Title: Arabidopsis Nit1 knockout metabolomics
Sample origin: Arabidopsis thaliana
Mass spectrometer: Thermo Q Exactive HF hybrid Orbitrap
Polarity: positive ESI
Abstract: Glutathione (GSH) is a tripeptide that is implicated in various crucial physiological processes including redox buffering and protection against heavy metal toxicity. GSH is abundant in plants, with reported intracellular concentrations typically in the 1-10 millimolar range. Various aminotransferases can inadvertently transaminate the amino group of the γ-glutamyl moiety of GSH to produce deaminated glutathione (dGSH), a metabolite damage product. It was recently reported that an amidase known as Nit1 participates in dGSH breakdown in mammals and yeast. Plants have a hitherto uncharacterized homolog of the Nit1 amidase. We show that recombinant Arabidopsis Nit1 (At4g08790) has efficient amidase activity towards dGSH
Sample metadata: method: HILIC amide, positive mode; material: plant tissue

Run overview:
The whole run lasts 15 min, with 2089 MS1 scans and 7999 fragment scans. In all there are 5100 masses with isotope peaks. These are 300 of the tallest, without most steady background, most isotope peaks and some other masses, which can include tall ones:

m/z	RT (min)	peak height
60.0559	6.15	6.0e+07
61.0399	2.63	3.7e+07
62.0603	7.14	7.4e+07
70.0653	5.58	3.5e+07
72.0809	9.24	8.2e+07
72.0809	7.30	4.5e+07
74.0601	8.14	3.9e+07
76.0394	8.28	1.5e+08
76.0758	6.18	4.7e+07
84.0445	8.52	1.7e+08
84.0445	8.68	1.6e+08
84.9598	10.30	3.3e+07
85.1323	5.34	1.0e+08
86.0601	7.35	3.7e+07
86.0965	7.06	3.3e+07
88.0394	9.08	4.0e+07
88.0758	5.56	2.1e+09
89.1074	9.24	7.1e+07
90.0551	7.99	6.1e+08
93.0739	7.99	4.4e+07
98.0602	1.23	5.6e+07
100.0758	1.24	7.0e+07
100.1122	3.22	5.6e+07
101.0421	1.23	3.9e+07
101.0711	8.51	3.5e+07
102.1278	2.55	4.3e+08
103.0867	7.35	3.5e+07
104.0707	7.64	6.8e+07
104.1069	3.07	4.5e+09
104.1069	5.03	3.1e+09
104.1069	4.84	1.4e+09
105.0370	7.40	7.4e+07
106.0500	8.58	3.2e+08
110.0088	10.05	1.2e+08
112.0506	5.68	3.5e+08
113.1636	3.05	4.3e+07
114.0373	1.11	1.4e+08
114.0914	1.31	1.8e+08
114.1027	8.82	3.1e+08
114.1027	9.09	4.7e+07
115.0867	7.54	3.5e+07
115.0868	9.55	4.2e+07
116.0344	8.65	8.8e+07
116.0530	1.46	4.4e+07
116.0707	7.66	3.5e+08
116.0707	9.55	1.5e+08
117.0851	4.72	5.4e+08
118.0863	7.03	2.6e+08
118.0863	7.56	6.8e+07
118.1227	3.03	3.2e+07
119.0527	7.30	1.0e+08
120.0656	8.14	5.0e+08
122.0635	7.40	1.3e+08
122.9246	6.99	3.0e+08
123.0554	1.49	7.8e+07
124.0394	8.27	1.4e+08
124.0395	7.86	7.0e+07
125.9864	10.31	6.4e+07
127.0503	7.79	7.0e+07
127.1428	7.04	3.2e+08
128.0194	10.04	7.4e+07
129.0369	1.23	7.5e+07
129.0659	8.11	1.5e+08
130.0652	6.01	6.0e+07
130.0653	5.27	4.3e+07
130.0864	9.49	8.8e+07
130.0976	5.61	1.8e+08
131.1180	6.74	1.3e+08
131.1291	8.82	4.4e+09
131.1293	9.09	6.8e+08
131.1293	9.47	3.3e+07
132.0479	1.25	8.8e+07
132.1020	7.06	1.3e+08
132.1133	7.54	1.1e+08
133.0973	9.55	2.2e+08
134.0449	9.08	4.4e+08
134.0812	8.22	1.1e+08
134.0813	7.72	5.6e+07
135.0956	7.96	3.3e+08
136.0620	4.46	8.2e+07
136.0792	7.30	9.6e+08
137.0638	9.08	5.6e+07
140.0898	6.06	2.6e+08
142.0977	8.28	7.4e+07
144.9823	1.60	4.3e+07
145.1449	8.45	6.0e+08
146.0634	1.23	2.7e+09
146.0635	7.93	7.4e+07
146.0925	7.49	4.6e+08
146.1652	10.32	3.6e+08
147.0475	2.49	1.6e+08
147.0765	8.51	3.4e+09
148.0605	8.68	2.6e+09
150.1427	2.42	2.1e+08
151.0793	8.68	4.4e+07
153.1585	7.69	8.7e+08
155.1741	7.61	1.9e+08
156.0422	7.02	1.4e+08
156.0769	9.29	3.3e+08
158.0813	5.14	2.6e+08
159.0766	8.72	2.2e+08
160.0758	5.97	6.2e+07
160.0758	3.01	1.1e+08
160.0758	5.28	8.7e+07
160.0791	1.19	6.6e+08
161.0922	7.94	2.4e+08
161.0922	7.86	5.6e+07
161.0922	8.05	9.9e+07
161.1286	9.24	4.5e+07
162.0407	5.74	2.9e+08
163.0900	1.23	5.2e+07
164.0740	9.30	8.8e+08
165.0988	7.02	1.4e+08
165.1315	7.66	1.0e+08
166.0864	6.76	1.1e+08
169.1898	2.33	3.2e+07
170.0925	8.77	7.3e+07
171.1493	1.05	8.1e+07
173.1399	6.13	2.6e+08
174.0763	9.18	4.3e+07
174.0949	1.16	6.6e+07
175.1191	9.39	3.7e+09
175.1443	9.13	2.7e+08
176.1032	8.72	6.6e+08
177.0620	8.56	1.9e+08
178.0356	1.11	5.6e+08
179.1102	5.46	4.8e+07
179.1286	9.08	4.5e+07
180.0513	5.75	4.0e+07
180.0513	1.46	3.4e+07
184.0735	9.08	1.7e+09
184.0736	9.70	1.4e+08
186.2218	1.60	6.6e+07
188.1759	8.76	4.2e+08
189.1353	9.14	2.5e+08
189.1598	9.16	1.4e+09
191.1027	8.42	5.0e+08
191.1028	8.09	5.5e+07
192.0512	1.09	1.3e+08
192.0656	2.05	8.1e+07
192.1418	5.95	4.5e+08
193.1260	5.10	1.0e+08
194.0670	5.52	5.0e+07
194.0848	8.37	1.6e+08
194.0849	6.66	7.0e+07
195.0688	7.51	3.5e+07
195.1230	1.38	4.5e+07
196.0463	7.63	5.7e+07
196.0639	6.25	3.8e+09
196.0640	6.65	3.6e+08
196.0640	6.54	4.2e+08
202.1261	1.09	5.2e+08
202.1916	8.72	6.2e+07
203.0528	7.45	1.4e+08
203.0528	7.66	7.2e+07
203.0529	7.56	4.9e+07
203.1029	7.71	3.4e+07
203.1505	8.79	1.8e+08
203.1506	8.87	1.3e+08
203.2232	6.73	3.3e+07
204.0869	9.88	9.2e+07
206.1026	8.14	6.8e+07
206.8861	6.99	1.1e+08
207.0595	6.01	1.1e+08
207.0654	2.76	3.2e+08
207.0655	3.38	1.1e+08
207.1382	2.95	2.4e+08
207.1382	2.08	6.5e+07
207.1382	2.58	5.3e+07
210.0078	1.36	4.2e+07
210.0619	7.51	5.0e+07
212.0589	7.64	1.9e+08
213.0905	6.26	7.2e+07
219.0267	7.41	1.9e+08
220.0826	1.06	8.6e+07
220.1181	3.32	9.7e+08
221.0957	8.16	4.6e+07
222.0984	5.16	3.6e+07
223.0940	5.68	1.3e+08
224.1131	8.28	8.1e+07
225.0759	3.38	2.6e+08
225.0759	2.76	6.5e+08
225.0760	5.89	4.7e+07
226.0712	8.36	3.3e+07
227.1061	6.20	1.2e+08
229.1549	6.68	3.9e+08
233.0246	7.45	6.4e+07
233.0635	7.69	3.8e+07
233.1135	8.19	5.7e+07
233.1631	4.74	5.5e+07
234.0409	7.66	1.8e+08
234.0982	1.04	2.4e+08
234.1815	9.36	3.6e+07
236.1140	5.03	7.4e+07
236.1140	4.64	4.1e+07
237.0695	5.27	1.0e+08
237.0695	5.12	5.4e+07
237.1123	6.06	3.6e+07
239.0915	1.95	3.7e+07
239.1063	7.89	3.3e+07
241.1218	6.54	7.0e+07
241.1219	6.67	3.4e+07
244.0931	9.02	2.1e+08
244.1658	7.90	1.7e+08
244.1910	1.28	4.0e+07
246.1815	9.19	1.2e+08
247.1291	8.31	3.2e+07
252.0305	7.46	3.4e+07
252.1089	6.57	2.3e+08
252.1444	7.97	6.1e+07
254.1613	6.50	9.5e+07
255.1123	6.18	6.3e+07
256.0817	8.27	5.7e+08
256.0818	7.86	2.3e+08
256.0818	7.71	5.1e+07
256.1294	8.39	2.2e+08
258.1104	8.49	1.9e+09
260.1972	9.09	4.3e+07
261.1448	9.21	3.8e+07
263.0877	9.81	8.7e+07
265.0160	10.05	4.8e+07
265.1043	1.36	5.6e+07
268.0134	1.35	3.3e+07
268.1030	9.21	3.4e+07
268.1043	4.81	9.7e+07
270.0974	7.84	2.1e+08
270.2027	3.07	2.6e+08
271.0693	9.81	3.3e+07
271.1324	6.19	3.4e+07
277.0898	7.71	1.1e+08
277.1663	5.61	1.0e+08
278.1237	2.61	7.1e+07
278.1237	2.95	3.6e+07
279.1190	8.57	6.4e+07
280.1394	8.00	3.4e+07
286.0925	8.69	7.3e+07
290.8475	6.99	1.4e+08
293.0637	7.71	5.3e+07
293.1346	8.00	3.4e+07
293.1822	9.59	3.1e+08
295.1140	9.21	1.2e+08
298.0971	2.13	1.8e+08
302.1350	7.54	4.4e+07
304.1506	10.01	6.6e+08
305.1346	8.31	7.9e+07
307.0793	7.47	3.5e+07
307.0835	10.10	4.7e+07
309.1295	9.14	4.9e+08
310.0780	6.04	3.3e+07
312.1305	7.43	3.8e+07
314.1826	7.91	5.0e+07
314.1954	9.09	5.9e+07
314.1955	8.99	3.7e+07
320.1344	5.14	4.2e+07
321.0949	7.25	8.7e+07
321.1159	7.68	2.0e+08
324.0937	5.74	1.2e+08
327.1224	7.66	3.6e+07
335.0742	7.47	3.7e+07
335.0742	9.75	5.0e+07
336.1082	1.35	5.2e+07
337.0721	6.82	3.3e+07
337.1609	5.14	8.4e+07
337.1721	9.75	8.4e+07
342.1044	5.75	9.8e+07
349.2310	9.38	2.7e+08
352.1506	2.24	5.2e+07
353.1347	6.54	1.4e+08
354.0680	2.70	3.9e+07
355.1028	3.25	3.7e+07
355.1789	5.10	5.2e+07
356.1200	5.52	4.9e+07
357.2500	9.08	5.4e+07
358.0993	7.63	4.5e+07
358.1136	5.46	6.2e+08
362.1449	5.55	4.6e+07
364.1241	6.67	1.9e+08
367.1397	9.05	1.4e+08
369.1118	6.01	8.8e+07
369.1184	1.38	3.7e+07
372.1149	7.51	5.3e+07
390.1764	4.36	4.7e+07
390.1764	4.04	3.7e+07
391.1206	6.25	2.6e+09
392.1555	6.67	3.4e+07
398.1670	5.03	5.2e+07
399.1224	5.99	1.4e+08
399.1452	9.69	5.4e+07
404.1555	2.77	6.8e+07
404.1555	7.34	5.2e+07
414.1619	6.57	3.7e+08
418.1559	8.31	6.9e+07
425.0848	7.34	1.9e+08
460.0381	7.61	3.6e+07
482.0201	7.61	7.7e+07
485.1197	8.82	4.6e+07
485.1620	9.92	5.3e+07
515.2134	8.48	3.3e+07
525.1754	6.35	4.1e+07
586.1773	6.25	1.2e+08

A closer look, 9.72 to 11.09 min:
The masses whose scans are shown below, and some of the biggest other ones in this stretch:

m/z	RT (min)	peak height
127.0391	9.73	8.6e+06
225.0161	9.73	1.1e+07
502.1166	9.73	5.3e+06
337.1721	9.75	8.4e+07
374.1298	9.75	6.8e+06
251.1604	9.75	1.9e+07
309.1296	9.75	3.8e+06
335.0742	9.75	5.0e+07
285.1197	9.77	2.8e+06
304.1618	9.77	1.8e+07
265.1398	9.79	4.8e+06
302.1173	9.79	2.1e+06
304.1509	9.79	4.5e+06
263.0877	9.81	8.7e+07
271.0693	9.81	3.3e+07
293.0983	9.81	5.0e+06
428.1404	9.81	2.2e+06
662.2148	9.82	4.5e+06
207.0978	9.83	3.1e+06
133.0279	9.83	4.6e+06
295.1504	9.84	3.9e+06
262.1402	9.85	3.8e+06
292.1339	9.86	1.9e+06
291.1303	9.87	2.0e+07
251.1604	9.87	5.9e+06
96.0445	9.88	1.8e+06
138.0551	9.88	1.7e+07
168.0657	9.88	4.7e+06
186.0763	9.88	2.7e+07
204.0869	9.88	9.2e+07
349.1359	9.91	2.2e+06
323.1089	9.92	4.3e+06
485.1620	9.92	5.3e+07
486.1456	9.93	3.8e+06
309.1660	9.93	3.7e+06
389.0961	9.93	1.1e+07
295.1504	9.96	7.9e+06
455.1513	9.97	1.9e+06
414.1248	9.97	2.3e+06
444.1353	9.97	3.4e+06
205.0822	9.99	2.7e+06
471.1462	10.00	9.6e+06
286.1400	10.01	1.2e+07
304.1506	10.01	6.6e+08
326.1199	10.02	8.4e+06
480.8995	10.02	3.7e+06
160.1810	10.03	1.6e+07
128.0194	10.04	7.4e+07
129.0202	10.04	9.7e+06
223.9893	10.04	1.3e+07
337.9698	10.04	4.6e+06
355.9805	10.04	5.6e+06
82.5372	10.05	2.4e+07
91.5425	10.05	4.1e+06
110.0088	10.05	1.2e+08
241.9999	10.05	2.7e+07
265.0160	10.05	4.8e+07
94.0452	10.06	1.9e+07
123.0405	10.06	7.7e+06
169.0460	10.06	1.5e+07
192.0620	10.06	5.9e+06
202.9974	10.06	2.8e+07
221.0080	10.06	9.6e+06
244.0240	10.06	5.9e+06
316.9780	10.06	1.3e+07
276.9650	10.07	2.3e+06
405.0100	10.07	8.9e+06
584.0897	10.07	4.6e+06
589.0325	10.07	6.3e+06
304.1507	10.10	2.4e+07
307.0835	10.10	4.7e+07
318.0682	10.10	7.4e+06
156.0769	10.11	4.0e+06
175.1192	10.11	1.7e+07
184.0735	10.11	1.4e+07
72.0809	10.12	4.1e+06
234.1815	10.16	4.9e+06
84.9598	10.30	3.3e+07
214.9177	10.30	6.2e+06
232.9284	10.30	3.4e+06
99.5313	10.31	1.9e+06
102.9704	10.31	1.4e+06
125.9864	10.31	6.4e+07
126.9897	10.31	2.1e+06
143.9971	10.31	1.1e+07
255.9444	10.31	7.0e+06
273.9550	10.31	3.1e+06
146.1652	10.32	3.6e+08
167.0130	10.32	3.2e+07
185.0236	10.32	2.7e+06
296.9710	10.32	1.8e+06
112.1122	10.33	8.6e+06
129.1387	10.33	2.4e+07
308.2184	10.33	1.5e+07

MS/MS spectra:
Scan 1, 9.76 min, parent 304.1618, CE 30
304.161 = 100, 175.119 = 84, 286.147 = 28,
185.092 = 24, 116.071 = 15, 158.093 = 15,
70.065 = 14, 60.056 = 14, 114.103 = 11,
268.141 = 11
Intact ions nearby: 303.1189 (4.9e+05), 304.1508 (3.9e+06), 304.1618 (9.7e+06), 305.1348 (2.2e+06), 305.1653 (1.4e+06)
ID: C11H22N5O5+; most likely C11H21N5O5 as [M+H]+. No structure assigned. Likely class: Carboxylic acids and derivatives.
Chance of each structure for C11H21N5O5 [M+H]+:
- 0.14 gamma-Glutamylarginine, N=C(N)NCCCC(NC(=O)CCC(N)C(=O)O)C(=O)O
- 0.11 N=C(N)NCCCC(NC(CCC(N)=O)C(=O)O)C(=O)O (in silico)
- 0.75 something else
Fragment ions:
- 70.065 = C4H8N+
- 114.103 = C5H12N3+
- 116.071 = C5H10NO2+
- 158.093 = C6H12N3O2+
- 175.119 = C6H15N4O2+
- 185.092 = C8H13N2O3+
- 268.141 = C11H18N5O3+
- 304.161 = C11H22N5O5+ precursor

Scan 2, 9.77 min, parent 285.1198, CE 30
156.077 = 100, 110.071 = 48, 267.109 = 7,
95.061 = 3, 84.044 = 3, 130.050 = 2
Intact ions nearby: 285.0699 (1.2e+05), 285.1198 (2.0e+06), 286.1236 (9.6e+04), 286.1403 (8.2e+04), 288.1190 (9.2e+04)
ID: C11H17N4O5+; most likely C11H16N4O5 as [M+H]+. No structure assigned. Likely class: Carboxylic acids and derivatives.
Chance of each structure for C11H16N4O5 [M+H]+:
- 0.50 gamma-Glu-His, NC(CCC(=O)NC(Cc1cnc[nH]1)C(=O)O)C(=O)O
- 0.50 something else
Fragment ions:
- 110.071 = C5H8N3+
- 156.077 = C6H10N3O2+
- 267.109 = C11H15N4O4+

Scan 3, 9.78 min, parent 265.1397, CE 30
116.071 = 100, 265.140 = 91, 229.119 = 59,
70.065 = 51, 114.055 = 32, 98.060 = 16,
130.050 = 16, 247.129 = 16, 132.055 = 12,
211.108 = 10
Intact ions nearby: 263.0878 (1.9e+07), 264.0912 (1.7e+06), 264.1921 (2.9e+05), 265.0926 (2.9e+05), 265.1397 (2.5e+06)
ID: C10H21N2O6+; most likely C10H20N2O6 as [M+H]+. No structure assigned. Likely class: Carboxylic acids and derivatives.
Fragment ions:
- 70.065 = C4H8N+
- 98.060 = C5H8NO+
- 114.055 = C5H8NO2+
- 116.071 = C5H10NO2+
- 130.050 = C5H8NO3+
- 211.108 = C10H15N2O3+
- 229.119 = C10H17N2O4+
- 247.129 = C10H19N2O5+
- 265.140 = C10H21N2O6+ precursor

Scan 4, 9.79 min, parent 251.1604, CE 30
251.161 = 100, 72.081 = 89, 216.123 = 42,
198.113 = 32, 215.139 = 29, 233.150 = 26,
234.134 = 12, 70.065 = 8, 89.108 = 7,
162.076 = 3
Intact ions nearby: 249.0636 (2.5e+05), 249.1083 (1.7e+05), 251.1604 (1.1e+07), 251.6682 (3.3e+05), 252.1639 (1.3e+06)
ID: C10H23N2O5+; most likely C10H22N2O5 as [M+H]+. No structure assigned. Likely class: Organooxygen compounds.
Chance of each structure for C10H22N2O5 [M+H]+:
- 0.05 NCCCCNCC(=O)C(O)C(O)C(O)CO (in silico)
- 0.04 NCCCCNC1C(O)OC(CO)C(O)C1O (in silico)
- 0.04 NCCCCNCC1(O)OC(CO)C(O)C1O (in silico)
- 0.03 NCCCCNC(C=O)C(O)C(O)C(O)CO (in silico)
- 0.84 something else
Fragment ions:
- 70.065 = C4H8N+
- 72.081 = C4H10N+
- 89.108 = C4H13N2+
- 198.113 = C10H16NO3+
- 215.139 = C10H19N2O3+
- 216.123 = C10H18NO4+
- 233.150 = C10H21N2O4+
- 234.134 = C10H20NO5+
- 251.161 = C10H23N2O5+ precursor

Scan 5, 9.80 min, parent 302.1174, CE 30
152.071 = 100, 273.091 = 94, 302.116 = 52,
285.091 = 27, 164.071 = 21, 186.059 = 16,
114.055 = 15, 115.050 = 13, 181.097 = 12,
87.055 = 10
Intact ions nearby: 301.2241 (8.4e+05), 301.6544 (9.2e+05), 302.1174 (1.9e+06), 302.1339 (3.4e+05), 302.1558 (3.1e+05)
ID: C12H20N3O4S+; most likely C12H19N3O4S as [M+H]+. No structure assigned. Likely class: Pyridines and derivatives.
Fragment ions:
- 87.055 = C3H7N2O+
- 114.055 = C5H8NO2+
- 115.050 = C4H7N2O2+
- 152.071 = C8H10NO2+
- 164.071 = C9H10NO2+
- 181.097 = C9H13N2O2+
- 186.059 = C8H12NO2S+
- 273.091 = C11H17N2O4S+
- 285.091 = C12H17N2O4S+
- 302.116 = C12H20N3O4S+ precursor

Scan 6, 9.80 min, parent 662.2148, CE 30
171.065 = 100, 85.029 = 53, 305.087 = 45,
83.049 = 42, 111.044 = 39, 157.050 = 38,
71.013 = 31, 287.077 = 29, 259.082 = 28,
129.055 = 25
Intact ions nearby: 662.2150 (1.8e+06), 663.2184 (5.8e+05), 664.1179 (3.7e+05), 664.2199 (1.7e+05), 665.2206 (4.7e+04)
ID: C24H40NO20+; most likely C24H36O20 as [M+NH4]+. No structure assigned. Likely class: Organooxygen compounds.
Fragment ions:
- 71.013 = C3H3O2+
- 83.049 = C5H7O+
- 85.029 = C4H5O2+
- 111.044 = C6H7O2+
- 129.055 = C6H9O3+
- 157.050 = C7H9O4+
- 171.065 = C8H11O4+
- 259.082 = C11H15O7+
- 287.077 = C12H15O8+
- 305.087 = C12H17O9+

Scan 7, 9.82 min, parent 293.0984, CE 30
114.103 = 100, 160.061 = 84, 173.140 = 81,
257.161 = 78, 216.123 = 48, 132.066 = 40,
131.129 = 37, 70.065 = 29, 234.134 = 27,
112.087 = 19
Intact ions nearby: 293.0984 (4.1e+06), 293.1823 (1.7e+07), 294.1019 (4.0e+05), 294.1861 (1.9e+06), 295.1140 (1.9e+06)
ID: Ion formula C10H17N2O8+; adduct and structure open. This scan alone may not settle the call. The spectrum may be mixed.

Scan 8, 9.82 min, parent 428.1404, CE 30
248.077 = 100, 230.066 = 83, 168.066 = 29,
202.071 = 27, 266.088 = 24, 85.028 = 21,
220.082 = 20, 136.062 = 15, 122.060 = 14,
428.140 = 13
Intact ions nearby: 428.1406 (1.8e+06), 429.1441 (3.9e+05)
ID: C15H26NO13+; most likely C15H25NO13 as [M+H]+. No structure assigned.
Fragment ions:
- 85.028 = C4H5O2+
- 122.060 = C7H8NO+
- 168.066 = C8H10NO3+
- 202.071 = C8H12NO5+
- 220.082 = C8H14NO6+
- 230.066 = C9H12NO6+
- 248.077 = C9H14NO7+
- 266.088 = C9H16NO8+
- 428.140 = C15H26NO13+ precursor

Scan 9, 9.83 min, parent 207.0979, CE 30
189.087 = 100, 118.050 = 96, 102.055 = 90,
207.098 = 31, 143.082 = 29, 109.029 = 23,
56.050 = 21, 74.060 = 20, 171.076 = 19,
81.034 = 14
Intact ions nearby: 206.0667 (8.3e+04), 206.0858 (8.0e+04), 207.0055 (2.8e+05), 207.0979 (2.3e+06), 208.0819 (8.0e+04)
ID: C7H15N2O5+; most likely C7H14N2O5 as [M+H]+. No structure assigned. Likely class: Carboxylic acids and derivatives.
Chance of each structure for C7H14N2O5 [M+H]+:
- 0.16 NC(CCNC(CO)C(=O)O)C(=O)O (in silico)
- 0.08 2-amino-4-[(2S)-2-amino-3-hydroxypropanoyl]oxybutanoic acid, NC(CCOC(=O)C(N)CO)C(=O)O
- 0.76 something else
Fragment ions:
- 56.050 = C3H6N+
- 74.060 = C3H8NO+
- 81.034 = C5H5O+
- 102.055 = C4H8NO2+
- 109.029 = C6H5O2+
- 118.050 = C4H8NO3+
- 143.082 = C6H11N2O2+
- 171.076 = C7H11N2O3+
- 189.087 = C7H13N2O4+
- 207.098 = C7H15N2O5+ precursor

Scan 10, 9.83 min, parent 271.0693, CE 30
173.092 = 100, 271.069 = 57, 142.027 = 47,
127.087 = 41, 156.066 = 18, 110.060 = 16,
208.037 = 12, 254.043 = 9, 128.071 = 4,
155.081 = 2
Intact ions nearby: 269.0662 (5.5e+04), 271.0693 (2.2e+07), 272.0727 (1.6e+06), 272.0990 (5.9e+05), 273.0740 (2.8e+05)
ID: C7H16N2O7P+; most likely C7H15N2O7P as [M+H]+. No structure assigned. Likely class: Carboxylic acids and derivatives.
Chance of each structure for C7H15N2O7P [M+H]+:
- 0.18 NC(CCC(=O)NCCOP(=O)(O)O)C(=O)O (in silico)
- 0.04 NC(=O)CCC(NCCOP(=O)(O)O)C(=O)O (in silico)
- 0.78 something else
Fragment ions:
- 110.060 = C6H8NO+
- 127.087 = C6H11N2O+
- 142.027 = C2H9NO4P+
- 173.092 = C7H13N2O3+
- 208.037 = C6H11NO5P+
- 254.043 = C7H13NO7P+
- 271.069 = C7H16N2O7P+ precursor

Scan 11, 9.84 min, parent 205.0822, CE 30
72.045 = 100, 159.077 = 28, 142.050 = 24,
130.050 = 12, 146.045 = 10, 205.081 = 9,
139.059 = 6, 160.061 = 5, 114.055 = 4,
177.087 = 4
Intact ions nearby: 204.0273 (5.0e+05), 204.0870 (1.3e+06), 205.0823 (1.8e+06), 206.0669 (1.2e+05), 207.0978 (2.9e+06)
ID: C7H13N2O5+; most likely C7H12N2O5 as [M+H]+. No structure assigned. Likely class: Carboxylic acids and derivatives.
Chance of each structure for C7H12N2O5 [M+H]+:
- 0.06 O=CNCCN(CC(=O)O)CC(=O)O (in silico)
- 0.05 5-amino-2-(carboxymethylamino)-5-oxopentanoic acid, NC(=O)CCC(NCC(=O)O)C(=O)O
- 0.89 something else
Fragment ions:
- 72.045 = C3H6NO+
- 114.055 = C5H8NO2+
- 130.050 = C5H8NO3+
- 142.050 = C6H8NO3+
- 146.045 = C5H8NO4+
- 159.077 = C6H11N2O3+
- 160.061 = C6H10NO4+
- 205.081 = C7H13N2O5+ precursor

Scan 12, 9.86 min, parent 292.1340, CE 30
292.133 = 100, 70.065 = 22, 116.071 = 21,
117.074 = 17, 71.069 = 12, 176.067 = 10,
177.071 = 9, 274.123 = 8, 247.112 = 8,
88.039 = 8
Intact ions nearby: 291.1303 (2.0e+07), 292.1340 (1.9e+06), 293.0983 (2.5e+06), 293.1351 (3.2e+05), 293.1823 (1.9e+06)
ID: Argininosuccinic acid, N=C(NCCCC(N)C(=O)O)NC(CC(=O)O)C(=O)O; C10H18N4O6, [M+H]+. No standard was run. Likely class: Carboxylic acids and derivatives. What was isolated is the M+1 isotope of that ion.

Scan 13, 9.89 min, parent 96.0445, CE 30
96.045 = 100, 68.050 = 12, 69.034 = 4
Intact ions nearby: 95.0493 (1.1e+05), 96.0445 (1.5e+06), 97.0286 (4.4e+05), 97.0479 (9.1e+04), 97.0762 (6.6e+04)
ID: C5H6NO+; most likely C5H5NO as [M+H]+. No structure assigned.
Fragment ions:
- 68.050 = C4H6N+
- 69.034 = C4H5O+
- 96.045 = C5H6NO+ precursor

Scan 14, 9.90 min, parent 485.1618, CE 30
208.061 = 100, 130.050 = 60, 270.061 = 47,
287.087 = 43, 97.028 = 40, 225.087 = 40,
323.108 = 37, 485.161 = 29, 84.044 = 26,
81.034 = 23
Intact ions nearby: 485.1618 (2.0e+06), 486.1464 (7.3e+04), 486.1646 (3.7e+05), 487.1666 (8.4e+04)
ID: C17H29N2O14+; most likely C17H28N2O14 as [M+H]+. No structure assigned.
Fragment ions:
- 81.034 = C5H5O+
- 84.044 = C4H6NO+
- 97.028 = C5H5O2+
- 130.050 = C5H8NO3+
- 208.061 = C10H10NO4+
- 225.087 = C10H13N2O4+
- 287.087 = C11H15N2O7+
- 323.108 = C11H19N2O9+
- 485.161 = C17H29N2O14+ precursor

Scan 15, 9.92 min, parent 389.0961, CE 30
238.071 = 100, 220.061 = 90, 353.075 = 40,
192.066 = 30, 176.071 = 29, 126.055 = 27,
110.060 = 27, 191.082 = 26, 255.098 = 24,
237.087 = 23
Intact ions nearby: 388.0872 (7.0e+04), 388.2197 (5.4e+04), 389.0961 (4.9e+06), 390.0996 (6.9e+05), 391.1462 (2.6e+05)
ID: C11H22N2O11P+; most likely C11H21N2O11P as [M+H]+. No structure assigned.
Chance of each structure for C11H21N2O11P [M+H]+:
- 0.11 NC(=O)CCC(NCC(=O)C(O)C(O)C(O)COP(=O)(O)O)C(=O)O (in silico)
- 0.04 NC(=O)CCC(N)C(=O)OCC(=O)C(O)C(O)C(O)COP(=O)(O)O
- 0.85 something else
Fragment ions:
- 110.060 = C6H8NO+
- 126.055 = C6H8NO2+
- 176.071 = C10H10NO2+
- 191.082 = C10H11N2O2+
- 192.066 = C10H10NO3+
- 353.075 = C11H18N2O9P+

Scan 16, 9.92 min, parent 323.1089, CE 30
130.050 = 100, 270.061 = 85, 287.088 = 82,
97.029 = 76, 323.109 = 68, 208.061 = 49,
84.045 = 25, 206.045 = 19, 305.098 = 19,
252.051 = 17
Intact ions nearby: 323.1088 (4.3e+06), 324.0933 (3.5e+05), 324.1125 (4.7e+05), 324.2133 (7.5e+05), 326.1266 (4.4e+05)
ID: Elutes with scan 14, whose fragments include this mass, so it may be a piece broken off in the ion source. Going by this scan only: Ion formula C11H19N2O9+; adduct and structure open. Likely class: Carboxylic acids and derivatives.
Fragment ions:
- 84.045 = C4H6NO+
- 97.029 = C5H5O2+
- 130.050 = C5H8NO3+
- 206.045 = C10H8NO4+
- 208.061 = C10H10NO4+
- 252.051 = C11H10NO6+
- 270.061 = C11H12NO7+
- 287.088 = C11H15N2O7+
- 305.098 = C11H17N2O8+
- 323.109 = C11H19N2O9+ precursor

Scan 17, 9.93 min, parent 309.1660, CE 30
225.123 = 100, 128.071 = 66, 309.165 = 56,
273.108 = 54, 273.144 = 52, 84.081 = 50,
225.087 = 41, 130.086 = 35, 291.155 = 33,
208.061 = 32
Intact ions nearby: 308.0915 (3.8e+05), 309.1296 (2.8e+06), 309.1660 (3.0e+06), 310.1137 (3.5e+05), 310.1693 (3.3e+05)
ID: C12H25N2O7+; most likely C12H24N2O7 as [M+H]+. No structure assigned.
Chance of each structure for C12H24N2O7 [M+H]+:
- 0.27 fructosyl-lysine, NC(CCCCNCC(=O)C(O)C(O)C(O)CO)C(=O)O
- 0.04 e-Fructoselysine, NC(CCCCNCC1(O)OC(CO)C(O)C1O)C(=O)O
- 0.69 something else
Fragment ions:
- 84.081 = C5H10N+
- 128.071 = C6H10NO2+
- 130.086 = C6H12NO2+
- 225.087 = C10H13N2O4+
- 225.123 = C11H17N2O3+
- 273.144 = C12H21N2O5+
- 291.155 = C12H23N2O6+
- 309.165 = C12H25N2O7+ precursor

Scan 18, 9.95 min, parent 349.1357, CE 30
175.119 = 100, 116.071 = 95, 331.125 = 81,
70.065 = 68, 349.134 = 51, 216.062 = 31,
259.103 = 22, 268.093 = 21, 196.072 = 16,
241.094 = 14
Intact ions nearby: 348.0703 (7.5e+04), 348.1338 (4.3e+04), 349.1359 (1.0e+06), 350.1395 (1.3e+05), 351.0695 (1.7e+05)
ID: C12H21N4O8+; most likely C12H20N4O8 as [M+H]+. No structure assigned. Likely class: Carboxylic acids and derivatives.
Fragment ions:
- 70.065 = C4H8N+
- 116.071 = C5H10NO2+
- 175.119 = C6H15N4O2+
- 196.072 = C8H10N3O3+
- 216.062 = C7H10N3O5+
- 241.094 = C9H13N4O4+
- 259.103 = C9H15N4O5+
- 268.093 = C11H14N3O5+
- 331.125 = C12H19N4O7+
- 349.134 = C12H21N4O8+ precursor

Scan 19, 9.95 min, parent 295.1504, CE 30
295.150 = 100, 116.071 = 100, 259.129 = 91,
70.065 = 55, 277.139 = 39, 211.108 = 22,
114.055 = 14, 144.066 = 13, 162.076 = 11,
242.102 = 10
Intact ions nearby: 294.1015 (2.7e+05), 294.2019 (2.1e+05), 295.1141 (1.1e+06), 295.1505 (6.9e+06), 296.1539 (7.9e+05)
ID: C11H23N2O7+; most likely C11H22N2O7 as [M+H]+. No structure assigned. Likely class: Carboxylic acids and derivatives.
Chance of each structure for C11H22N2O7 [M+H]+:
- 0.11 NC(CCCNCC(=O)C(O)C(O)C(O)CO)C(=O)O (in silico)
- 0.06 NCCCC(NCC(=O)C(O)C(O)C(O)CO)C(=O)O
- 0.83 something else
Fragment ions:
- 70.065 = C4H8N+
- 114.055 = C5H8NO2+
- 116.071 = C5H10NO2+
- 144.066 = C6H10NO3+
- 162.076 = C6H12NO4+
- 211.108 = C10H15N2O3+
- 242.102 = C11H16NO5+
- 259.129 = C11H19N2O5+
- 277.139 = C11H21N2O6+
- 295.150 = C11H23N2O7+ precursor

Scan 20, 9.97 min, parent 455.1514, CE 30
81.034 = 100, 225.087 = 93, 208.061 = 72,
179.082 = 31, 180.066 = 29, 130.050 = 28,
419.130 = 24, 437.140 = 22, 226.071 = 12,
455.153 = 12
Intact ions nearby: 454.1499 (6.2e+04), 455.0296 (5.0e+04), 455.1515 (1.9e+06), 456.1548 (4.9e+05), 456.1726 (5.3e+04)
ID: Ion formula C16H27N2O13+; adduct and structure open. This ion alone may not settle the call.
Fragment ions:
- 81.034 = C5H5O+
- 130.050 = C5H8NO3+
- 179.082 = C9H11N2O2+
- 180.066 = C9H10NO3+
- 208.061 = C10H10NO4+
- 225.087 = C10H13N2O4+
- 226.071 = C10H12NO5+
- 419.130 = C16H23N2O11+
- 437.140 = C16H25N2O12+
- 455.153 = C16H27N2O13+ precursor

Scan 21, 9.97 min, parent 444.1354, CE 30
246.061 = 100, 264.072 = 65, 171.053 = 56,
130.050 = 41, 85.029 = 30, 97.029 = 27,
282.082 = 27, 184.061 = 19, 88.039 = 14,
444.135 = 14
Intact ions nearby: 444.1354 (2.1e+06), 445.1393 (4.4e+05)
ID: C15H26NO14+; most likely C15H25NO14 as [M+H]+. No structure assigned.
Fragment ions:
- 85.029 = C4H5O2+
- 88.039 = C3H6NO2+
- 97.029 = C5H5O2+
- 130.050 = C5H8NO3+
- 171.053 = C7H9NO4+•
- 184.061 = C8H10NO4+
- 246.061 = C9H12NO7+
- 264.072 = C9H14NO8+
- 282.082 = C9H16NO9+
- 444.135 = C15H26NO14+ precursor

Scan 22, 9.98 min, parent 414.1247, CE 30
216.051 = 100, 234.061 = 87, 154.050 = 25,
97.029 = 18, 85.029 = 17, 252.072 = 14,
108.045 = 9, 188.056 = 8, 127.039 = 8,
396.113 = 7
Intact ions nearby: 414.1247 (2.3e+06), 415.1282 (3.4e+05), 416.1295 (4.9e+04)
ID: C14H24NO13+; most likely C14H23NO13 as [M+H]+. No structure assigned.
Chance of each structure for C14H23NO13 [M+H]+:
- 0.06 O=C(O)CNC(=O)C1OC(O)C(O)C(O)C1OC1OC(CO)C(O)C(O)C1O (in silico)
- 0.05 O=C(O)CNC(=O)C1OC(O)C(OC2OC(CO)C(O)C(O)C2O)C(O)C1O (in silico)
- 0.89 something else
Fragment ions:
- 85.029 = C4H5O2+
- 97.029 = C5H5O2+
- 108.045 = C6H6NO+
- 127.039 = C6H7O3+
- 154.050 = C7H8NO3+
- 188.056 = C7H10NO5+
- 216.051 = C8H10NO6+
- 234.061 = C8H12NO7+
- 252.072 = C8H14NO8+
- 396.113 = C14H22NO12+

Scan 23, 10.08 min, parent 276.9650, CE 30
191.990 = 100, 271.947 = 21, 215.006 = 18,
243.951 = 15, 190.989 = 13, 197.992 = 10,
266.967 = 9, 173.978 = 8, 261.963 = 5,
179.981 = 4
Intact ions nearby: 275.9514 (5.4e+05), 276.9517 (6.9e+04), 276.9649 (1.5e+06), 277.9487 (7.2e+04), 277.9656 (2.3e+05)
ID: Formula candidates: C8H5O9S+ 0.18. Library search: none.

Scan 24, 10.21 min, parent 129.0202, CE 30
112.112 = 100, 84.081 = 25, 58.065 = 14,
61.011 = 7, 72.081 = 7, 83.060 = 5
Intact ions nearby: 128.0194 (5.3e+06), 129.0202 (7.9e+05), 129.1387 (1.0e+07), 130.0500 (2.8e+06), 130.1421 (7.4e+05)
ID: Formula: undetermined. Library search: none. The spectrum may be mixed.

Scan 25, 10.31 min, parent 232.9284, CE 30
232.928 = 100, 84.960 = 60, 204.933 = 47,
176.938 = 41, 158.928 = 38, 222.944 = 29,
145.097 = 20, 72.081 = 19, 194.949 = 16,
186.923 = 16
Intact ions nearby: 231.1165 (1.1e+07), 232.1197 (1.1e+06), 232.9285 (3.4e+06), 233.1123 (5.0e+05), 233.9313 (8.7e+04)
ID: Reads as inorganic or metal-containing ion.

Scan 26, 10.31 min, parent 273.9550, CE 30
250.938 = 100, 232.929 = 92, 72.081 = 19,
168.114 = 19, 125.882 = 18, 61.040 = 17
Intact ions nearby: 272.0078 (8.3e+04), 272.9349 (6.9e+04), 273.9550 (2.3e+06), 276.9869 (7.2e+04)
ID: Reads as inorganic or metal-containing ion.

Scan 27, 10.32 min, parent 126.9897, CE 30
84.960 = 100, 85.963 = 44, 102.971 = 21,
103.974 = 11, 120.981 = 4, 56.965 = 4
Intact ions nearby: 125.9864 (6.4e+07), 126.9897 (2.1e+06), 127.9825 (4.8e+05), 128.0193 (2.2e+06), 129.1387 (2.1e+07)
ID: Reads as inorganic or metal-containing ion.

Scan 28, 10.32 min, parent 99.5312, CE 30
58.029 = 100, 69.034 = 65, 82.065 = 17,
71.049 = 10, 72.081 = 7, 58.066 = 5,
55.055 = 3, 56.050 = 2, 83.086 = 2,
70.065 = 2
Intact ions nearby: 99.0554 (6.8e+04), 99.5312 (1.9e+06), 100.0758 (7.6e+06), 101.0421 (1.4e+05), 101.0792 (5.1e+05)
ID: Formula: undetermined. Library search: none.

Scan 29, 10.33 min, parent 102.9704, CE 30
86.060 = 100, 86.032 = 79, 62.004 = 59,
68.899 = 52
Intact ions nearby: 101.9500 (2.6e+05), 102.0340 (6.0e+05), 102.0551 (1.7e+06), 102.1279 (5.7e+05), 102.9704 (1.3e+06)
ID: Reads as inorganic or metal-containing ion. This scan alone may not settle the call.

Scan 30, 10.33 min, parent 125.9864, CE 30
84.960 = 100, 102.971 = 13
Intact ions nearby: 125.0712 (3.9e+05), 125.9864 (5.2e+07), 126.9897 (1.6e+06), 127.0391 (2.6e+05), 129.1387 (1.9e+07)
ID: Likely calcium adduct ion: CaC3H4NO2+.

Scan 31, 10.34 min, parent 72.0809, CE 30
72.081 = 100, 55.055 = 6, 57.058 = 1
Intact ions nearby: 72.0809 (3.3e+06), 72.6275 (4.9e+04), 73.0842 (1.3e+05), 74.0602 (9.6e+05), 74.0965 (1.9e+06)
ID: Ion formula C4H10N+; adduct and structure open. May be an in-source fragment.
Fragment ions:
- 55.055 = C4H7+
- 72.081 = C4H10N+ precursor

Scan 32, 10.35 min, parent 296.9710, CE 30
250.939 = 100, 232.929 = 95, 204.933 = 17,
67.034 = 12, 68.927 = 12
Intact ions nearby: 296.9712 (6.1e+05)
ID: Reads as inorganic or metal-containing ion. This scan alone may not settle the call.

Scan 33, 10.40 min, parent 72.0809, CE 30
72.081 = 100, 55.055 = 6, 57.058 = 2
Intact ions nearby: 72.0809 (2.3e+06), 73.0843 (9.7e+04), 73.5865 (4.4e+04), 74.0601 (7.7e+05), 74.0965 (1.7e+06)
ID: Ion formula C4H10N+; adduct and structure open. May be an in-source fragment.
Fragment ions:
- 55.055 = C4H7+
- 72.081 = C4H10N+ precursor

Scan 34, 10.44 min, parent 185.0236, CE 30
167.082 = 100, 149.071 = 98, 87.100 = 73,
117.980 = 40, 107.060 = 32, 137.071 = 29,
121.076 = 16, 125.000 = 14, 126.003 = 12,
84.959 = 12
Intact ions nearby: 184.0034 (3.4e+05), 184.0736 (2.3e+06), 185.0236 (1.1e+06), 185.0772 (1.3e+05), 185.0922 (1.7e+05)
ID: Reads as inorganic or metal-containing ion. This scan alone may not settle the call.

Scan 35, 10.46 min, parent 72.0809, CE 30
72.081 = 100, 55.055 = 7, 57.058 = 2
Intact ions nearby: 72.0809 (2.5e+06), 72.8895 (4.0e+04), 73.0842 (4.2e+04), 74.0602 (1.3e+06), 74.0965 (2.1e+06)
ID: Ion formula C4H10N+; adduct and structure open. May be an in-source fragment.
Fragment ions:
- 55.055 = C4H7+
- 72.081 = C4H10N+ precursor

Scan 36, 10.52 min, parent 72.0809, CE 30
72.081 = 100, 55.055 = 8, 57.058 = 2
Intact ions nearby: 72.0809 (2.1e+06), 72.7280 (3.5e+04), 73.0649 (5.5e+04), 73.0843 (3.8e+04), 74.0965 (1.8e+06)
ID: Ion formula C4H10N+; adduct and structure open. May be an in-source fragment.
Fragment ions:
- 55.055 = C4H7+
- 72.081 = C4H10N+ precursor

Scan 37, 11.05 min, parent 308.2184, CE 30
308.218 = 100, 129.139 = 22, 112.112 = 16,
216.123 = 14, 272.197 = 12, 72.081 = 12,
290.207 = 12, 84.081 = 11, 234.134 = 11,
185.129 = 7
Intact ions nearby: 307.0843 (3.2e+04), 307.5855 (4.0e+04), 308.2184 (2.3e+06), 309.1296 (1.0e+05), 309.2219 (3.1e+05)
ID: C13H30N3O5+; most likely C13H29N3O5 as [M+H]+. No structure assigned. Likely class: Organooxygen compounds.
Fragment ions:
- 72.081 = C4H10N+
- 84.081 = C5H10N+
- 112.112 = C7H14N+
- 129.139 = C7H17N2+
- 216.123 = C10H18NO4+
- 234.134 = C10H20NO5+
- 272.197 = C13H26N3O3+
- 290.207 = C13H28N3O4+
- 308.218 = C13H30N3O5+ precursor

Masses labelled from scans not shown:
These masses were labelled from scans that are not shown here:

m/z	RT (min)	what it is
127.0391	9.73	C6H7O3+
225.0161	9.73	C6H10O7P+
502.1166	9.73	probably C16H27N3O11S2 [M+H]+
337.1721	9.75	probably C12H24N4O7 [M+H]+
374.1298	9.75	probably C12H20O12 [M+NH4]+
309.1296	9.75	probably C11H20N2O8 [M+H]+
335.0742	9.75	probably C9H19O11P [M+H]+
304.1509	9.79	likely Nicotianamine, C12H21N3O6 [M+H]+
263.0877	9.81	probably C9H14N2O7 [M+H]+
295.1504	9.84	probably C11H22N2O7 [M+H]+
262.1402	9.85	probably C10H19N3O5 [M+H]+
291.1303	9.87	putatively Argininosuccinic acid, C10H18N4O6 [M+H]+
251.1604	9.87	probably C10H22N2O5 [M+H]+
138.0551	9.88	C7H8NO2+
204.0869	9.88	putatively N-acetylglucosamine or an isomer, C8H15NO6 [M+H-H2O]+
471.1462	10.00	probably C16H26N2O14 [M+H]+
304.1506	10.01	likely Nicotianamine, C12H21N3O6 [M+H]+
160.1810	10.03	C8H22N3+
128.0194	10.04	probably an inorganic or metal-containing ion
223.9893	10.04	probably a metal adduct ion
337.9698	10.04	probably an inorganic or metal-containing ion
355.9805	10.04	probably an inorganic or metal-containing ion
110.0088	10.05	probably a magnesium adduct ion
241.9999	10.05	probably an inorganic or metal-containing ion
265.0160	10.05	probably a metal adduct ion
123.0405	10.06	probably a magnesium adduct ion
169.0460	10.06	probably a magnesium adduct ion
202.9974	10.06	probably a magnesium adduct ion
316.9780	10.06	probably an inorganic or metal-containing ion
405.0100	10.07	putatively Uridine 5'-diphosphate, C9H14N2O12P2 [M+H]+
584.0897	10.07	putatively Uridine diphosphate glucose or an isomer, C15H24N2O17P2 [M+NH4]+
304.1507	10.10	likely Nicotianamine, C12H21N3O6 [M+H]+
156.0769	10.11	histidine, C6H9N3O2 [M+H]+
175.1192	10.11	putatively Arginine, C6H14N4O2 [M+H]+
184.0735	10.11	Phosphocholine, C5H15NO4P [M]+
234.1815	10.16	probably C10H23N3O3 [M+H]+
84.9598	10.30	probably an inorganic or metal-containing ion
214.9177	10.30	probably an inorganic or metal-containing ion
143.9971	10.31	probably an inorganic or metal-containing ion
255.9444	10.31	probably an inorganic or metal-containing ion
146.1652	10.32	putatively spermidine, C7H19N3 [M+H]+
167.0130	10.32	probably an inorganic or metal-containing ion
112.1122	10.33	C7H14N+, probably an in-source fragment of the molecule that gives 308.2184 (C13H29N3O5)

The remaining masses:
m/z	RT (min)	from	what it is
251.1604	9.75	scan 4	probably C10H22N2O5 [M+H]+
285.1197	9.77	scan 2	probably C11H16N4O5 [M+H]+
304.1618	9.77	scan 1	probably C11H21N5O5 [M+H]+
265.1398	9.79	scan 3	probably C10H20N2O6 [M+H]+
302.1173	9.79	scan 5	probably C12H19N3O4S [M+H]+
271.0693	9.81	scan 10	probably C7H15N2O7P [M+H]+
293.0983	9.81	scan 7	probably C10H17N2O8+ (the spectrum may be mixed)
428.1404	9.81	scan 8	probably C15H25NO13 [M+H]+
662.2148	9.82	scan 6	probably C24H36O20 [M+NH4]+
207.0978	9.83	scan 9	probably C7H14N2O5 [M+H]+
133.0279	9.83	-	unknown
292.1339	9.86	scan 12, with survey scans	probably an isotope peak of 291.1303
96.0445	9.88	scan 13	probably C5H5NO [M+H]+
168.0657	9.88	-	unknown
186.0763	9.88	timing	probably [M+H-2H2O]+ of the molecule that gives 204.0869 (putatively N-acetylglucosamine or an isomer)
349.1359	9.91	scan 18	probably C12H20N4O8 [M+H]+
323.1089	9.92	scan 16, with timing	C11H19N2O9+, probably an in-source fragment of the molecule that gives 485.1620 (C17H28N2O14)
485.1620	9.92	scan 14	probably C17H28N2O14 [M+H]+
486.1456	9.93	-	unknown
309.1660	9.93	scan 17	probably C12H24N2O7 [M+H]+
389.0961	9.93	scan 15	probably C11H21N2O11P [M+H]+
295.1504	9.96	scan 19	probably C11H22N2O7 [M+H]+
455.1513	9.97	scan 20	probably C16H27N2O13+
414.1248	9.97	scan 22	probably C14H23NO13 [M+H]+
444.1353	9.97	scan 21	probably C15H25NO14 [M+H]+
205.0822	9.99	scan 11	probably C7H12N2O5 [M+H]+
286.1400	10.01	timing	probably [M+H-H2O]+ of the molecule that gives 304.1506 (likely Nicotianamine)
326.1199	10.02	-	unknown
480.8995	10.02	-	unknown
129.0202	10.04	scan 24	unknown
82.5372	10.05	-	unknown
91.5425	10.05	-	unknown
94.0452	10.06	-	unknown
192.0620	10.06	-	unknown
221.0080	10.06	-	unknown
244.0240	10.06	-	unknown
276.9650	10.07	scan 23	unknown
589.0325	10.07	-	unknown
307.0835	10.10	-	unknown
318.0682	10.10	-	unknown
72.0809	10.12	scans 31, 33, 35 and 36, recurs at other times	C4H10N+ (perhaps background, or a peak's tail)
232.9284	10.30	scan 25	probably an inorganic or metal-containing ion
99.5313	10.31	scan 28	unknown
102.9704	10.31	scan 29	probably an inorganic or metal-containing ion
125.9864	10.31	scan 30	probably a calcium adduct ion
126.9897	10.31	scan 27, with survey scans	probably an isotope peak of 125.9864
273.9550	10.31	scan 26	probably an inorganic or metal-containing ion
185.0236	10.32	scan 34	probably an inorganic or metal-containing ion
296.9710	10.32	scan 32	probably an inorganic or metal-containing ion
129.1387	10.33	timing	probably [M+H-NH3]+ of the molecule that gives 146.1652 (putatively spermidine)
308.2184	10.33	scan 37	probably C13H29N3O5 [M+H]+

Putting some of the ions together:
- At 9.88 min, 2 masses probably come from one molecule, putatively N-acetylglucosamine or an isomer (C8H15NO6): 204.0869 [M+H-H2O]+ and 186.0763 [M+H-2H2O]+.
- At 9.92 min, 2 masses probably come from one molecule, C17H28N2O14: 485.1620 [M+H]+ and 323.1089 fragment.
- At 10.01 min, 2 masses probably come from one molecule, likely Nicotianamine (C12H21N3O6): 304.1506 [M+H]+ and 286.1400 [M+H-H2O]+.
- At 10.32 min, 2 masses probably come from one molecule, putatively spermidine (C7H19N3): 146.1652 [M+H]+ and 129.1387 [M+H-NH3]+.
- At 10.33 min, 2 masses probably come from one molecule, C13H29N3O5: 308.2184 [M+H]+ and 112.1122 fragment.